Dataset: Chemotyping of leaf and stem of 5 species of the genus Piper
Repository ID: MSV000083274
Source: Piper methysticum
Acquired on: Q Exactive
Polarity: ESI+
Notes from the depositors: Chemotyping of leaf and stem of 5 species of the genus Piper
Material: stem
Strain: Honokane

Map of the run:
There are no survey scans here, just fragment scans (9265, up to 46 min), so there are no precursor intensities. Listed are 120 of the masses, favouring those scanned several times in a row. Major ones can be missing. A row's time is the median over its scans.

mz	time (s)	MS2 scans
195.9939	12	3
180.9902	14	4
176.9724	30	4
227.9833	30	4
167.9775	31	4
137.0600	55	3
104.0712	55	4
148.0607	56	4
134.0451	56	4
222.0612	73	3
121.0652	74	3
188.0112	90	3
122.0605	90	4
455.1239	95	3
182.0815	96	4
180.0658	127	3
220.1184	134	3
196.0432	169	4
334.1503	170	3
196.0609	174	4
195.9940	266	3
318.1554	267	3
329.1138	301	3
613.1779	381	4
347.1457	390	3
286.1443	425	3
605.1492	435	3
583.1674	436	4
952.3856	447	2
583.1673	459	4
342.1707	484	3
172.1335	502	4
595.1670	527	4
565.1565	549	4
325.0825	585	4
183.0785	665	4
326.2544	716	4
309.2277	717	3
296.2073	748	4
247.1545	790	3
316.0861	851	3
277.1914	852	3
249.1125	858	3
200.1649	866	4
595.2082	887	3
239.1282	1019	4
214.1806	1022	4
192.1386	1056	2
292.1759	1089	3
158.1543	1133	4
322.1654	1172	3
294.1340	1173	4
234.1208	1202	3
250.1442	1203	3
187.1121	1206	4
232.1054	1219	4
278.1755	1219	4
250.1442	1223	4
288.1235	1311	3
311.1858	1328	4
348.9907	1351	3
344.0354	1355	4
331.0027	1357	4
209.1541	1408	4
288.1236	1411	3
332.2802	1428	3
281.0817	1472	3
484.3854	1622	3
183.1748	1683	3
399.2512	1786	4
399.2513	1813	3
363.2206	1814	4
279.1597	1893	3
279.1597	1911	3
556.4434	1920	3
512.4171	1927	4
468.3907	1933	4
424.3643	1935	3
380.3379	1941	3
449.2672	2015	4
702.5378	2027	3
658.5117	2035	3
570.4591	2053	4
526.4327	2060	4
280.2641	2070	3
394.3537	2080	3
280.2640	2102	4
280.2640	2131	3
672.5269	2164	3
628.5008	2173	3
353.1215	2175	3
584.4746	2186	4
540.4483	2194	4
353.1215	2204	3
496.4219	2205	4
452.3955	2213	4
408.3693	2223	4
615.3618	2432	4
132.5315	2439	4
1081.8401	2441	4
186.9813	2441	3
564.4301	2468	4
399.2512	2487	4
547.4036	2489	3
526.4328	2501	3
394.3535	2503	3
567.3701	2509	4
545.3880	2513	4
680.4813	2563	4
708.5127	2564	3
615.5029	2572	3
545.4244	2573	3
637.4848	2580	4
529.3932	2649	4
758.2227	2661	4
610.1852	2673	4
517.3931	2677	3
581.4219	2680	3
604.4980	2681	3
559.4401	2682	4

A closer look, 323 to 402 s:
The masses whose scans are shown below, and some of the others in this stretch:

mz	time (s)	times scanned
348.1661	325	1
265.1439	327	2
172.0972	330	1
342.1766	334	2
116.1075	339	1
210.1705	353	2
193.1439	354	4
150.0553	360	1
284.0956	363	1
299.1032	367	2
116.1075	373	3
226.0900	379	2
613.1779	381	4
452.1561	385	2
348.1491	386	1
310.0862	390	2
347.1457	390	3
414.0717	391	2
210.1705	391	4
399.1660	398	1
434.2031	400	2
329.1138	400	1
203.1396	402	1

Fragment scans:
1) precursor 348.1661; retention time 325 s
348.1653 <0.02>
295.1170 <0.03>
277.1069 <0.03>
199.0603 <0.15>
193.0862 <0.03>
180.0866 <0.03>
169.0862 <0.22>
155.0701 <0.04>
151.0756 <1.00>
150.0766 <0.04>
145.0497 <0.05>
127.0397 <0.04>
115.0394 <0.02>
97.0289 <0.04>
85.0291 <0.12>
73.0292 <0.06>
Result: [M+NH4]+ of C15H22O8; probably COc1cc(CCO)ccc1OC1OC(CO)C(O)C(O)C1O or a near isomer. (p = 0.77). Class: Organooxygen compounds.
Possible structures for C15H22O8 [M+NH4]+ (probability): 0.11 COc1cc(CCO)ccc1OC1OC(CO)C(O)C(O)C1O; 0.08 COc1cc(CCOC2OC(CO)C(O)C(O)C2O)ccc1O; 0.03 COc1ccc(CCO)cc1OC1OC(CO)C(O)C(O)C1O (in silico); 0.78 other
Peak assignments: 73.0292 C3H5O2+; 85.0291 C4H5O2+; 145.0497 C6H9O4+; 151.0756 C9H11O2+; 169.0862 C9H13O3+; 199.0603 C9H11O5+; 348.1653 precursor

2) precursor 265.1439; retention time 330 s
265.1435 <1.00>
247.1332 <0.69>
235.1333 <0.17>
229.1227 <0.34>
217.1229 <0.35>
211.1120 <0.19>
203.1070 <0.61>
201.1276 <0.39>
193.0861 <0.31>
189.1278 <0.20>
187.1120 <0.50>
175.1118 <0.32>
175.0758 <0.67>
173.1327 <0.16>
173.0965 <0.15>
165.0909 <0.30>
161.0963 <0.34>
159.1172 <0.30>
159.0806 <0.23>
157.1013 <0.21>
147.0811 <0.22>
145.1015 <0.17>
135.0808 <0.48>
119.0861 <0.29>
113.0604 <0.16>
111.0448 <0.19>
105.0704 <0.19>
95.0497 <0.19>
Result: Ion formula C15H21O4+; adduct and structure open. (p = 1.00).
Peak assignments: 95.0497 C6H7O+; 105.0704 C8H9+; 111.0448 C6H7O2+; 113.0604 C6H9O2+; 119.0861 C9H11+; 135.0808 C9H11O+; 145.1015 C11H13+; 147.0811 C10H11O+; 157.1013 C12H13+; 159.0806 C11H11O+; 159.1172 C12H15+; 161.0963 C11H13O+; 165.0909 C10H13O2+; 173.0965 C12H13O+; 173.1327 C13H17+; 175.0758 C11H11O2+; 175.1118 C12H15O+; 187.1120 C13H15O+; 189.1278 C13H17O+; 193.0861 C11H13O3+; 201.1276 C14H17O+; 203.1070 C13H15O2+; 211.1120 C15H15O+; 217.1229 C14H17O2+; 229.1227 C15H17O2+; 235.1333 C14H19O3+; 247.1332 C15H19O3+; 265.1435 precursor

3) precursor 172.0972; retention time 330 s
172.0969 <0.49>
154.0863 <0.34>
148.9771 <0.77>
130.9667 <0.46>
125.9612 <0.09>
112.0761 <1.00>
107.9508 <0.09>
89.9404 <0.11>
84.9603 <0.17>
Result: Best ion formula, uncertain: C8H14NO3+. This spectrum alone may not be enough to confirm it.

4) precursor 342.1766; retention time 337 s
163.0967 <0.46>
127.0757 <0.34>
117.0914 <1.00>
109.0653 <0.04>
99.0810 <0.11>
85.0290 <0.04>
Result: C13H28NO9+; most likely C13H24O9 as [M+NH4]+. No structure assigned. (p = 0.99). Class: Fatty Acyls.
Peak assignments: 85.0290 C4H5O2+; 99.0810 C6H11O+; 117.0914 C6H13O2+; 127.0757 C7H11O2+; 163.0967 C7H15O4+

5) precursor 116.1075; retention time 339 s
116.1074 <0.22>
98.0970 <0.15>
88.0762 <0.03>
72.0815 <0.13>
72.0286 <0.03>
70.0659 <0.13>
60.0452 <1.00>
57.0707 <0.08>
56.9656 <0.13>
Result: Ion formula C6H14NO+; adduct and structure open. (p = 1.00).
Peak assignments: 57.0707 C4H9+; 60.0452 C2H6NO+; 70.0659 C4H8N+; 72.0815 C4H10N+; 98.0970 C6H12N+; 116.1074 precursor

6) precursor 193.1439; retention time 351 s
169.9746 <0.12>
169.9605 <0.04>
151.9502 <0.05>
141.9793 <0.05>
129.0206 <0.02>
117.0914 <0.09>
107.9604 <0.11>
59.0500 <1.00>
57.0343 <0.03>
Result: C9H21O4+; most likely C9H20O4 as [M+H]+. No structure assigned. (p = 0.95). Class: Organooxygen compounds.
Possible structures for C9H20O4 [M+H]+ (probability): 0.19 2-[2-(2-hydroxypropoxy)propoxy]propan-1-ol, CC(O)COC(C)COC(C)CO; 0.05 3-[3-(3-hydroxypropoxy)propoxy]propan-1-ol, OCCCOCCCOCCCO; 0.03 1-[2-(2-hydroxypropoxy)propoxy]propan-2-ol, CC(O)COCC(C)OCC(C)O; 0.73 other
Peak assignments: 59.0500 C3H7O+; 117.0914 C6H13O2+

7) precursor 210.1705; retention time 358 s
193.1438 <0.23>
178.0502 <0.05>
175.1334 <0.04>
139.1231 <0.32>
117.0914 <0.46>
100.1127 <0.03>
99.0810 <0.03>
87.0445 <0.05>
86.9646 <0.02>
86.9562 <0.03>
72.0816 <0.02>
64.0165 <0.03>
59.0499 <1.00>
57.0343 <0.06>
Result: C9H24NO4+; most likely C9H20O4 as [M+NH4]+. No structure assigned. (p = 0.94). Class: Organooxygen compounds.
Possible structures for C9H20O4 [M+NH4]+ (probability): 0.14 1-[2-(2-hydroxypropoxy)propoxy]propan-2-ol, CC(O)COCC(C)OCC(C)O; 0.12 3-[3-(3-hydroxypropoxy)propoxy]propan-1-ol, OCCCOCCCOCCCO; 0.07 2-[2-(2-hydroxypropoxy)propoxy]propan-1-ol, CC(O)COC(C)COC(C)CO; 0.67 other
Peak assignments: 57.0343 C3H5O+; 59.0499 C3H7O+; 87.0445 C4H7O2+; 117.0914 C6H13O2+; 193.1438 C9H21O4+

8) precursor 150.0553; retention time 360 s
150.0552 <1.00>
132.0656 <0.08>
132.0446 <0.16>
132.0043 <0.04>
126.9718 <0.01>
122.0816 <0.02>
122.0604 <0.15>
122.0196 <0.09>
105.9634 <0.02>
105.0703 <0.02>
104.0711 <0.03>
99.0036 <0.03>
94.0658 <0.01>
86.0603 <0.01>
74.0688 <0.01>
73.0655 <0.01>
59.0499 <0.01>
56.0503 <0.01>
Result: Ion formula C8H8NO2+; adduct and structure open.

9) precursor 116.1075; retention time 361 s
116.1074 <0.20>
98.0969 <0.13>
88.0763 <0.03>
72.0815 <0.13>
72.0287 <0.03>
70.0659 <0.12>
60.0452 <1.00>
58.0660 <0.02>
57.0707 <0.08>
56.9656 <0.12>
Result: Ion formula C6H14NO+; adduct and structure open. (p = 1.00).
Peak assignments: 57.0707 C4H9+; 60.0452 C2H6NO+; 70.0659 C4H8N+; 72.0815 C4H10N+; 98.0969 C6H12N+; 116.1074 precursor

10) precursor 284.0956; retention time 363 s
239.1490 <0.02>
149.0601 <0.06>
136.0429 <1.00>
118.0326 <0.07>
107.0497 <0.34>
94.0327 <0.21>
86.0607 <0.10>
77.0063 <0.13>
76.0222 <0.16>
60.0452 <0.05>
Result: C13H18NO4S+; most likely C13H17NO4S as [M+H]+. No structure assigned. (p = 0.84).
Peak assignments: 60.0452 C2H6NO+; 76.0222 C2H6NS+; 77.0063 C2H5OS+; 86.0607 C4H8NO+; 94.0327 C2H8NOS+; 107.0497 C7H7O+; 118.0326 C4H8NOS+; 136.0429 C4H10NO2S+; 149.0601 C9H9O2+

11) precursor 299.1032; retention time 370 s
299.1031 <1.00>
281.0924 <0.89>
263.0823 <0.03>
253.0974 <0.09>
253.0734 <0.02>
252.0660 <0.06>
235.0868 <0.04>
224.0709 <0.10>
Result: C16H15N2O4+; most likely C16H14N2O4 as [M+H]+. No structure assigned. (p = 0.99). Class: Anthracenes.
Peak assignments: 224.0709 C14H10NO2+; 252.0660 C15H10NO3+; 253.0974 C15H13N2O2+; 281.0924 C16H13N2O3+; 299.1031 precursor

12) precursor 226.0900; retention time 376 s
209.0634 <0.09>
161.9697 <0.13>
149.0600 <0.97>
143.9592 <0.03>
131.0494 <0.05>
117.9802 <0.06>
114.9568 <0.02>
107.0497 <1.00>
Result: Ion formula C11H16NO2S+; adduct and structure open. (p = 1.00).
Peak assignments: 107.0497 C7H7O+; 131.0494 C9H7O+; 149.0600 C9H9O2+; 209.0634 C11H13O2S+

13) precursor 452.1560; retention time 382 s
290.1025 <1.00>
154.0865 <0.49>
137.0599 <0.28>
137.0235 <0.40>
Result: Ion formula C21H26NO10+; adduct and structure open. (p = 1.00). Class: Organooxygen compounds.
Peak assignments: 137.0235 C7H5O3+; 137.0599 C8H9O2+; 154.0865 C8H12NO2+; 290.1025 C15H16NO5+

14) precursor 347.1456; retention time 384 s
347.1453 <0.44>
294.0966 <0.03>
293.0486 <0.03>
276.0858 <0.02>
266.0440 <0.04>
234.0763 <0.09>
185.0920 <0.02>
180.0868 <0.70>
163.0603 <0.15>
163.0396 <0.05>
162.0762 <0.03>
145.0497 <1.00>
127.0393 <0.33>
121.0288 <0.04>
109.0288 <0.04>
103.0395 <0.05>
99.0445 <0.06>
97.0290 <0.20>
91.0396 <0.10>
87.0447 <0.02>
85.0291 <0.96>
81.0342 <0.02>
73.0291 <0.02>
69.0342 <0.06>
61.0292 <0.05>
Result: C14H23N2O8+; most likely C14H19NO8 as [M+NH4]+. No structure assigned. (p = 0.95). Class: Organooxygen compounds.
Possible structures for C14H19NO8 [M+NH4]+ (probability): 0.13 O=[N+]([O-])CCc1ccc(OC2OC(CO)C(O)C(O)C2O)cc1; 0.04 O=[N+]([O-])c1ccc(CCOC2OC(CO)C(O)C(O)C2O)cc1; 0.83 other
Peak assignments: 61.0292 C2H5O2+; 69.0342 C4H5O+; 85.0291 C4H5O2+; 91.0396 C3H7O3+; 97.0290 C5H5O2+; 99.0445 C5H7O2+; 103.0395 C4H7O3+; 109.0288 C6H5O2+; 127.0393 C6H7O3+; 145.0497 C6H9O4+; 163.0396 C9H7O3+; 163.0603 C6H11O5+; 180.0868 C6H14NO5+; 234.0763 C12H12NO4+; 347.1453 precursor

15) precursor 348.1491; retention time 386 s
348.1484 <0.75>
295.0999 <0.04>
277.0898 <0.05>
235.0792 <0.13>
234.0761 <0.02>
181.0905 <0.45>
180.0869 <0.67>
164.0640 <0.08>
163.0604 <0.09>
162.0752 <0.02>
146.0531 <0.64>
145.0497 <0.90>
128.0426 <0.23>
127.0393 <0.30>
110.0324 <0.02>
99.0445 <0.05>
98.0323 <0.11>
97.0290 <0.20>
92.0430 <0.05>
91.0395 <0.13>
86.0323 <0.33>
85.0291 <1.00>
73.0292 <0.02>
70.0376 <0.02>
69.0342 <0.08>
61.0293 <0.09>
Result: C14H23N2O8+; most likely C14H19NO8 as [M+NH4]+. No structure assigned. (p = 0.86) Class: Organooxygen compounds. What was isolated is the M+1 isotope of that ion.

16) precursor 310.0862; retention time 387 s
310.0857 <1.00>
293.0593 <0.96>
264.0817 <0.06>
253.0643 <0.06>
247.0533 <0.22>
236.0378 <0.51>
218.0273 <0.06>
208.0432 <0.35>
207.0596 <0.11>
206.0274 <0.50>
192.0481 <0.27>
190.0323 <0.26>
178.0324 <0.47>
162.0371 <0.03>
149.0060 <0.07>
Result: C13H16N3O4S+; most likely C13H15N3O4S as [M+H]+. No structure assigned. (p = 0.91). Class: Carboxylic acids and derivatives.
Possible structures for C13H15N3O4S [M+H]+ (probability): 0.12 NC(Cc1cc(O)c2c(c1)SCC=N2)C(=O)NCC(=O)O (in silico); 0.05 CNC(=O)C1=Nc2c(O)cc(CC(N)C(=O)O)cc2SC1 (in silico); 0.83 other
Peak assignments: 149.0060 C8H5OS+; 178.0324 C9H8NOS+; 190.0323 C10H8NOS+; 192.0481 C10H10NOS+; 206.0274 C10H8NO2S+; 207.0596 C10H11N2OS+; 208.0432 C10H10NO2S+; 218.0273 C11H8NO2S+; 236.0378 C11H10NO3S+; 247.0533 C12H11N2O2S+; 253.0643 C11H13N2O3S+; 293.0593 C13H13N2O4S+; 310.0857 precursor

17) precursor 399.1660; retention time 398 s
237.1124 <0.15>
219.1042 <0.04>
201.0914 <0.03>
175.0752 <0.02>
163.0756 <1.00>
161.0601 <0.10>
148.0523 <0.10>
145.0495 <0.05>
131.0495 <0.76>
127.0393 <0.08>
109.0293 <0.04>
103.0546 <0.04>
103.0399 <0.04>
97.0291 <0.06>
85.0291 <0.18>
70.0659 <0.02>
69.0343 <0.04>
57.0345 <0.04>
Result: [M+H-H2O]+ of C19H28O10; a weak lead is COc1cc(C=CCO)ccc1OC(CO)COC1OC(CO)C(O)C(O)C1O or something close to it. (p = 0.50).
Possible structures for C19H28O10 [M+H-H2O]+ (probability): 0.14 COc1cc(C=CCO)ccc1OC(CO)COC1OC(CO)C(O)C(O)C1O; 0.04 COc1cc(C=CCOC(CO)COC2OC(CO)C(O)C(O)C2O)ccc1O; 0.82 other
Peak assignments: 85.0291 C4H5O2+; 97.0291 C5H5O2+; 127.0393 C6H7O3+; 131.0495 C9H7O+; 145.0495 C6H9O4+; 148.0523 C9H8O2+•; 161.0601 C10H9O2+; 163.0756 C10H11O2+; 237.1124 C13H17O4+

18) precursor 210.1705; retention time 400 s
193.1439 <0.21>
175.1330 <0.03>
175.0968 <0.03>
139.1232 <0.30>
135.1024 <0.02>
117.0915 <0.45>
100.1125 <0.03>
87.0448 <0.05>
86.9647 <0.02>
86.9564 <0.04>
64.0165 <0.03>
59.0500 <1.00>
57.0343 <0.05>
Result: C9H24NO4+; most likely C9H20O4 as [M+NH4]+. No structure assigned. (p = 0.95). Class: Organooxygen compounds.
Possible structures for C9H20O4 [M+NH4]+ (probability): 0.14 1-[2-(2-hydroxypropoxy)propoxy]propan-2-ol, CC(O)COCC(C)OCC(C)O; 0.12 3-[3-(3-hydroxypropoxy)propoxy]propan-1-ol, OCCCOCCCOCCCO; 0.07 2-[2-(2-hydroxypropoxy)propoxy]propan-1-ol, CC(O)COC(C)COC(C)CO; 0.67 other
Peak assignments: 57.0343 C3H5O+; 59.0500 C3H7O+; 87.0448 C4H7O2+; 117.0915 C6H13O2+; 193.1439 C9H21O4+

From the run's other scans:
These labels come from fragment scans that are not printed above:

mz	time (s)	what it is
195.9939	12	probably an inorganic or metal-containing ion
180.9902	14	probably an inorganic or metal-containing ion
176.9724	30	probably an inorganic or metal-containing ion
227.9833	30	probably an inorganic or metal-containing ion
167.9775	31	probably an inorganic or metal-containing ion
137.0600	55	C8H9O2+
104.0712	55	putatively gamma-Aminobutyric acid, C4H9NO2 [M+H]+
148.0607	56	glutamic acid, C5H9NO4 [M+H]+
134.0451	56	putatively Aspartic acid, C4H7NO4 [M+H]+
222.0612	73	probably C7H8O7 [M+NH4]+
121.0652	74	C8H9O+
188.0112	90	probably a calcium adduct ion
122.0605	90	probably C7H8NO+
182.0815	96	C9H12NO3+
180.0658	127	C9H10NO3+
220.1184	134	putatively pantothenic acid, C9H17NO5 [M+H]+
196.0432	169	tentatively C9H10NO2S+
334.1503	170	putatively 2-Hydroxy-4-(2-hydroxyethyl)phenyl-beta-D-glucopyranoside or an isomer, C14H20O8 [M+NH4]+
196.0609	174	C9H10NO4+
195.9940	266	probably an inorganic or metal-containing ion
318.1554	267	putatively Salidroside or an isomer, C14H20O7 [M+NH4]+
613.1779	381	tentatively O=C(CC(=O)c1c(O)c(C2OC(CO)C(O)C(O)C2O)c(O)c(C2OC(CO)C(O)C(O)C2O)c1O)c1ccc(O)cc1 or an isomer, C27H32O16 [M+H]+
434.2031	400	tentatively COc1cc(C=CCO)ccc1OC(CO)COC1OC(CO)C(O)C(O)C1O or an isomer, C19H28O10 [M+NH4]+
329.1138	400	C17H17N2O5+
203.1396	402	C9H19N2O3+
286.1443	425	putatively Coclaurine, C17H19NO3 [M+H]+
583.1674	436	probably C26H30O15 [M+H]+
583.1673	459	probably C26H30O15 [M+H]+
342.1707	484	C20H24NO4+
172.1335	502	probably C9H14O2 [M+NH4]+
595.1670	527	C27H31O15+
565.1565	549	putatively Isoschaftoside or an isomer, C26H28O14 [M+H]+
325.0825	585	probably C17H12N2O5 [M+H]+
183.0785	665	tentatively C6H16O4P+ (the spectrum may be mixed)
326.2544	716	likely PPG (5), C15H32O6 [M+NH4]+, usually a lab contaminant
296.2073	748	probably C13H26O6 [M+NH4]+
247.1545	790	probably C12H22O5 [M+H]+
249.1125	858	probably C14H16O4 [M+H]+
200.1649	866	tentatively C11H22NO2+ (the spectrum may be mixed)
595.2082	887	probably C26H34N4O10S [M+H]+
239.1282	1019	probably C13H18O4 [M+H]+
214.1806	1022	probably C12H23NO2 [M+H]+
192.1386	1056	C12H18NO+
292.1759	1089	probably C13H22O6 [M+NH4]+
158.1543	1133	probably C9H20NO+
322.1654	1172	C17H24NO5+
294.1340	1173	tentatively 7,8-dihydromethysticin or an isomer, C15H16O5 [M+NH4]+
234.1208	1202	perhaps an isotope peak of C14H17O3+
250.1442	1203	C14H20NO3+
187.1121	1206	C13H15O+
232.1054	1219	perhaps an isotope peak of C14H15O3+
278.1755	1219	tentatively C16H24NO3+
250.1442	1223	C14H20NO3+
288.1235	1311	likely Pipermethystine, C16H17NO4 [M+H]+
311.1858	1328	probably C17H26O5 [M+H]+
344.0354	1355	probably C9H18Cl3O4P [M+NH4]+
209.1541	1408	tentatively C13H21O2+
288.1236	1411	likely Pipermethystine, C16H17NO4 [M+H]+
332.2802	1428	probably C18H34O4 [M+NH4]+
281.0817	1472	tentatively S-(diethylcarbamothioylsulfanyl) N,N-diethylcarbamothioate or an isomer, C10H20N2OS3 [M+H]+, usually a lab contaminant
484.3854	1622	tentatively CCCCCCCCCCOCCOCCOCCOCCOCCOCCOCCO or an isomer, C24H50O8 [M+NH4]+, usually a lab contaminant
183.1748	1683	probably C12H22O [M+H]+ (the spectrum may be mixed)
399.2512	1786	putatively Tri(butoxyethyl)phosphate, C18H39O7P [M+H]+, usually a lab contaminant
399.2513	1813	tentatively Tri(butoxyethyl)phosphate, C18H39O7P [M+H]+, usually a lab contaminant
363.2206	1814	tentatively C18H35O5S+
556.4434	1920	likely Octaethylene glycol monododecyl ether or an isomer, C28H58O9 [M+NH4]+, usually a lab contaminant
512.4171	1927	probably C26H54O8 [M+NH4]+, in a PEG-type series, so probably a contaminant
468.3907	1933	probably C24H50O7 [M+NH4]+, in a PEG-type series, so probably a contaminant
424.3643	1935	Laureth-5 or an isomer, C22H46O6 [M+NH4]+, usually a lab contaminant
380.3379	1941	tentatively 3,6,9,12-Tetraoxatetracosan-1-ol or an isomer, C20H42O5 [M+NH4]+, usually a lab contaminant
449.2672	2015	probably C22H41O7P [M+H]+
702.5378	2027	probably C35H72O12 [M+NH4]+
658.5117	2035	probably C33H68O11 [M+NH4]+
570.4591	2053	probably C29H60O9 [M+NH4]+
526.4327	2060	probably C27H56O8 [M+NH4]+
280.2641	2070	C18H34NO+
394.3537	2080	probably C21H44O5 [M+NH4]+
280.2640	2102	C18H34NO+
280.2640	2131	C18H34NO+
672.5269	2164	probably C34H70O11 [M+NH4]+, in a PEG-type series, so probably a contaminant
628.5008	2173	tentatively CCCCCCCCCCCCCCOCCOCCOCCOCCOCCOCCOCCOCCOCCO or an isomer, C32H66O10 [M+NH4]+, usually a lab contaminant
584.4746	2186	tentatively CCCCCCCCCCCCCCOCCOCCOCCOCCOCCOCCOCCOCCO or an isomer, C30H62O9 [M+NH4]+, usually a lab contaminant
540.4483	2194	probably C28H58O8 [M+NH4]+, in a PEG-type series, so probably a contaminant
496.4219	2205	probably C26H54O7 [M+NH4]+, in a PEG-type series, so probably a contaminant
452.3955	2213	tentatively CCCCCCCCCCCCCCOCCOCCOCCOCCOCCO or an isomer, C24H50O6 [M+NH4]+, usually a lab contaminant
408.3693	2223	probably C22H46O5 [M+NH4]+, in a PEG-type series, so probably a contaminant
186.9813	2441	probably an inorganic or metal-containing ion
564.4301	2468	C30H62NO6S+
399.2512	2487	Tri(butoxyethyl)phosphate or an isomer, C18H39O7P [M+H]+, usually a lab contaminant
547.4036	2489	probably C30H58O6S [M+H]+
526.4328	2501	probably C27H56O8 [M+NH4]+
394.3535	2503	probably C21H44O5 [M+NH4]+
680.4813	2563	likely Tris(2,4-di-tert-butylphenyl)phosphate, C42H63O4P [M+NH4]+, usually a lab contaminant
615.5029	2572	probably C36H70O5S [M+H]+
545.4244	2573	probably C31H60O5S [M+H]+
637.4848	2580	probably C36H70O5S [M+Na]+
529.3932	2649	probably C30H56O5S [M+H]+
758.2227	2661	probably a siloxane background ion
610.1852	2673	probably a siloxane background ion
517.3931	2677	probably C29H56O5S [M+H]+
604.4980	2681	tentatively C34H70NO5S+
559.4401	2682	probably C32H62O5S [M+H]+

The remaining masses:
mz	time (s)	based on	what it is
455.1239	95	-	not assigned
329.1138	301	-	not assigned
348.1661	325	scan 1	likely COc1cc(CCO)ccc1OC1OC(CO)C(O)C(O)C1O or an isomer, C15H22O8 [M+NH4]+
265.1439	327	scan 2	C15H21O4+
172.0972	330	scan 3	tentatively C8H14NO3+
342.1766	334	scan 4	probably C13H24O9 [M+NH4]+
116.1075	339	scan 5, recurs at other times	C6H14NO+ (perhaps background, or a peak's tail)
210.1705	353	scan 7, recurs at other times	probably C9H20O4 [M+NH4]+ (perhaps background, or a peak's tail)
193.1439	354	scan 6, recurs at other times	probably C9H20O4 [M+H]+ (perhaps background, or a peak's tail)
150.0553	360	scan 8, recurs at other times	probably C8H8NO2+ (perhaps background, or a peak's tail)
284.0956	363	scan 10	probably C13H17NO4S [M+H]+
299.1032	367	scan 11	probably C16H14N2O4 [M+H]+
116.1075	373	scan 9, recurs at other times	C6H14NO+ (perhaps background, or a peak's tail)
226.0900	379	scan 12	C11H16NO2S+
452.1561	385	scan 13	C21H26NO10+
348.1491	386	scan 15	perhaps an isotope peak of C14H23N2O8+
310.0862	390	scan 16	probably C13H15N3O4S [M+H]+
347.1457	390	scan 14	probably C14H19NO8 [M+NH4]+
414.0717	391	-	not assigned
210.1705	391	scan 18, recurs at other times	probably C9H20O4 [M+NH4]+ (perhaps background, or a peak's tail)
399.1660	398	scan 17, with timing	probably [M+H-H2O]+ of the molecule that gives 434.2031 (tentatively COc1cc(C=CCO)ccc1OC(CO)COC1OC(CO)C(O)C(O)C1O or an isomer)
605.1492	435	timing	probably [M+Na]+ of the molecule that gives 583.1674 (C26H30O15)
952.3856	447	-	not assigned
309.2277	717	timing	probably [M+H]+ of the molecule that gives 326.2544 (likely PPG (5)), usually a lab contaminant
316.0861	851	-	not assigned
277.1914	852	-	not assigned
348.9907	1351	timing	probably [M+Na]+ of the molecule that gives 344.0354 (C9H18Cl3O4P)
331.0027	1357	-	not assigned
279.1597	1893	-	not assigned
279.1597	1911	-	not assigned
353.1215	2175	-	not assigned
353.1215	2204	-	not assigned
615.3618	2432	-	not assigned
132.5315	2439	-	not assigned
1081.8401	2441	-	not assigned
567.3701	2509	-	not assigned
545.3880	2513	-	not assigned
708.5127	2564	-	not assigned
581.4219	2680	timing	probably [M+Na]+ of the molecule that gives 559.4401 (C32H62O5S)

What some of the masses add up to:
- At 400 s, 2 masses probably come from one molecule, tentatively COc1cc(C=CCO)ccc1OC(CO)COC1OC(CO)C(O)C(O)C1O or an isomer (C19H28O10): 434.2031 [M+NH4]+ and 399.1660 [M+H-H2O]+.
- At 436 s, 2 masses probably come from one molecule, C26H30O15: 583.1674 [M+H]+ and 605.1492 [M+Na]+.
- At 716 s, 2 masses probably come from one molecule, likely PPG (5) (C15H32O6), usually a lab contaminant: 326.2544 [M+NH4]+ and 309.2277 [M+H]+.
- At 1355 s, 2 masses probably come from one molecule, C9H18Cl3O4P: 344.0354 [M+NH4]+ and 348.9907 [M+Na]+.
- At 2682 s, 2 masses probably come from one molecule, C32H62O5S: 559.4401 [M+H]+ and 581.4219 [M+Na]+.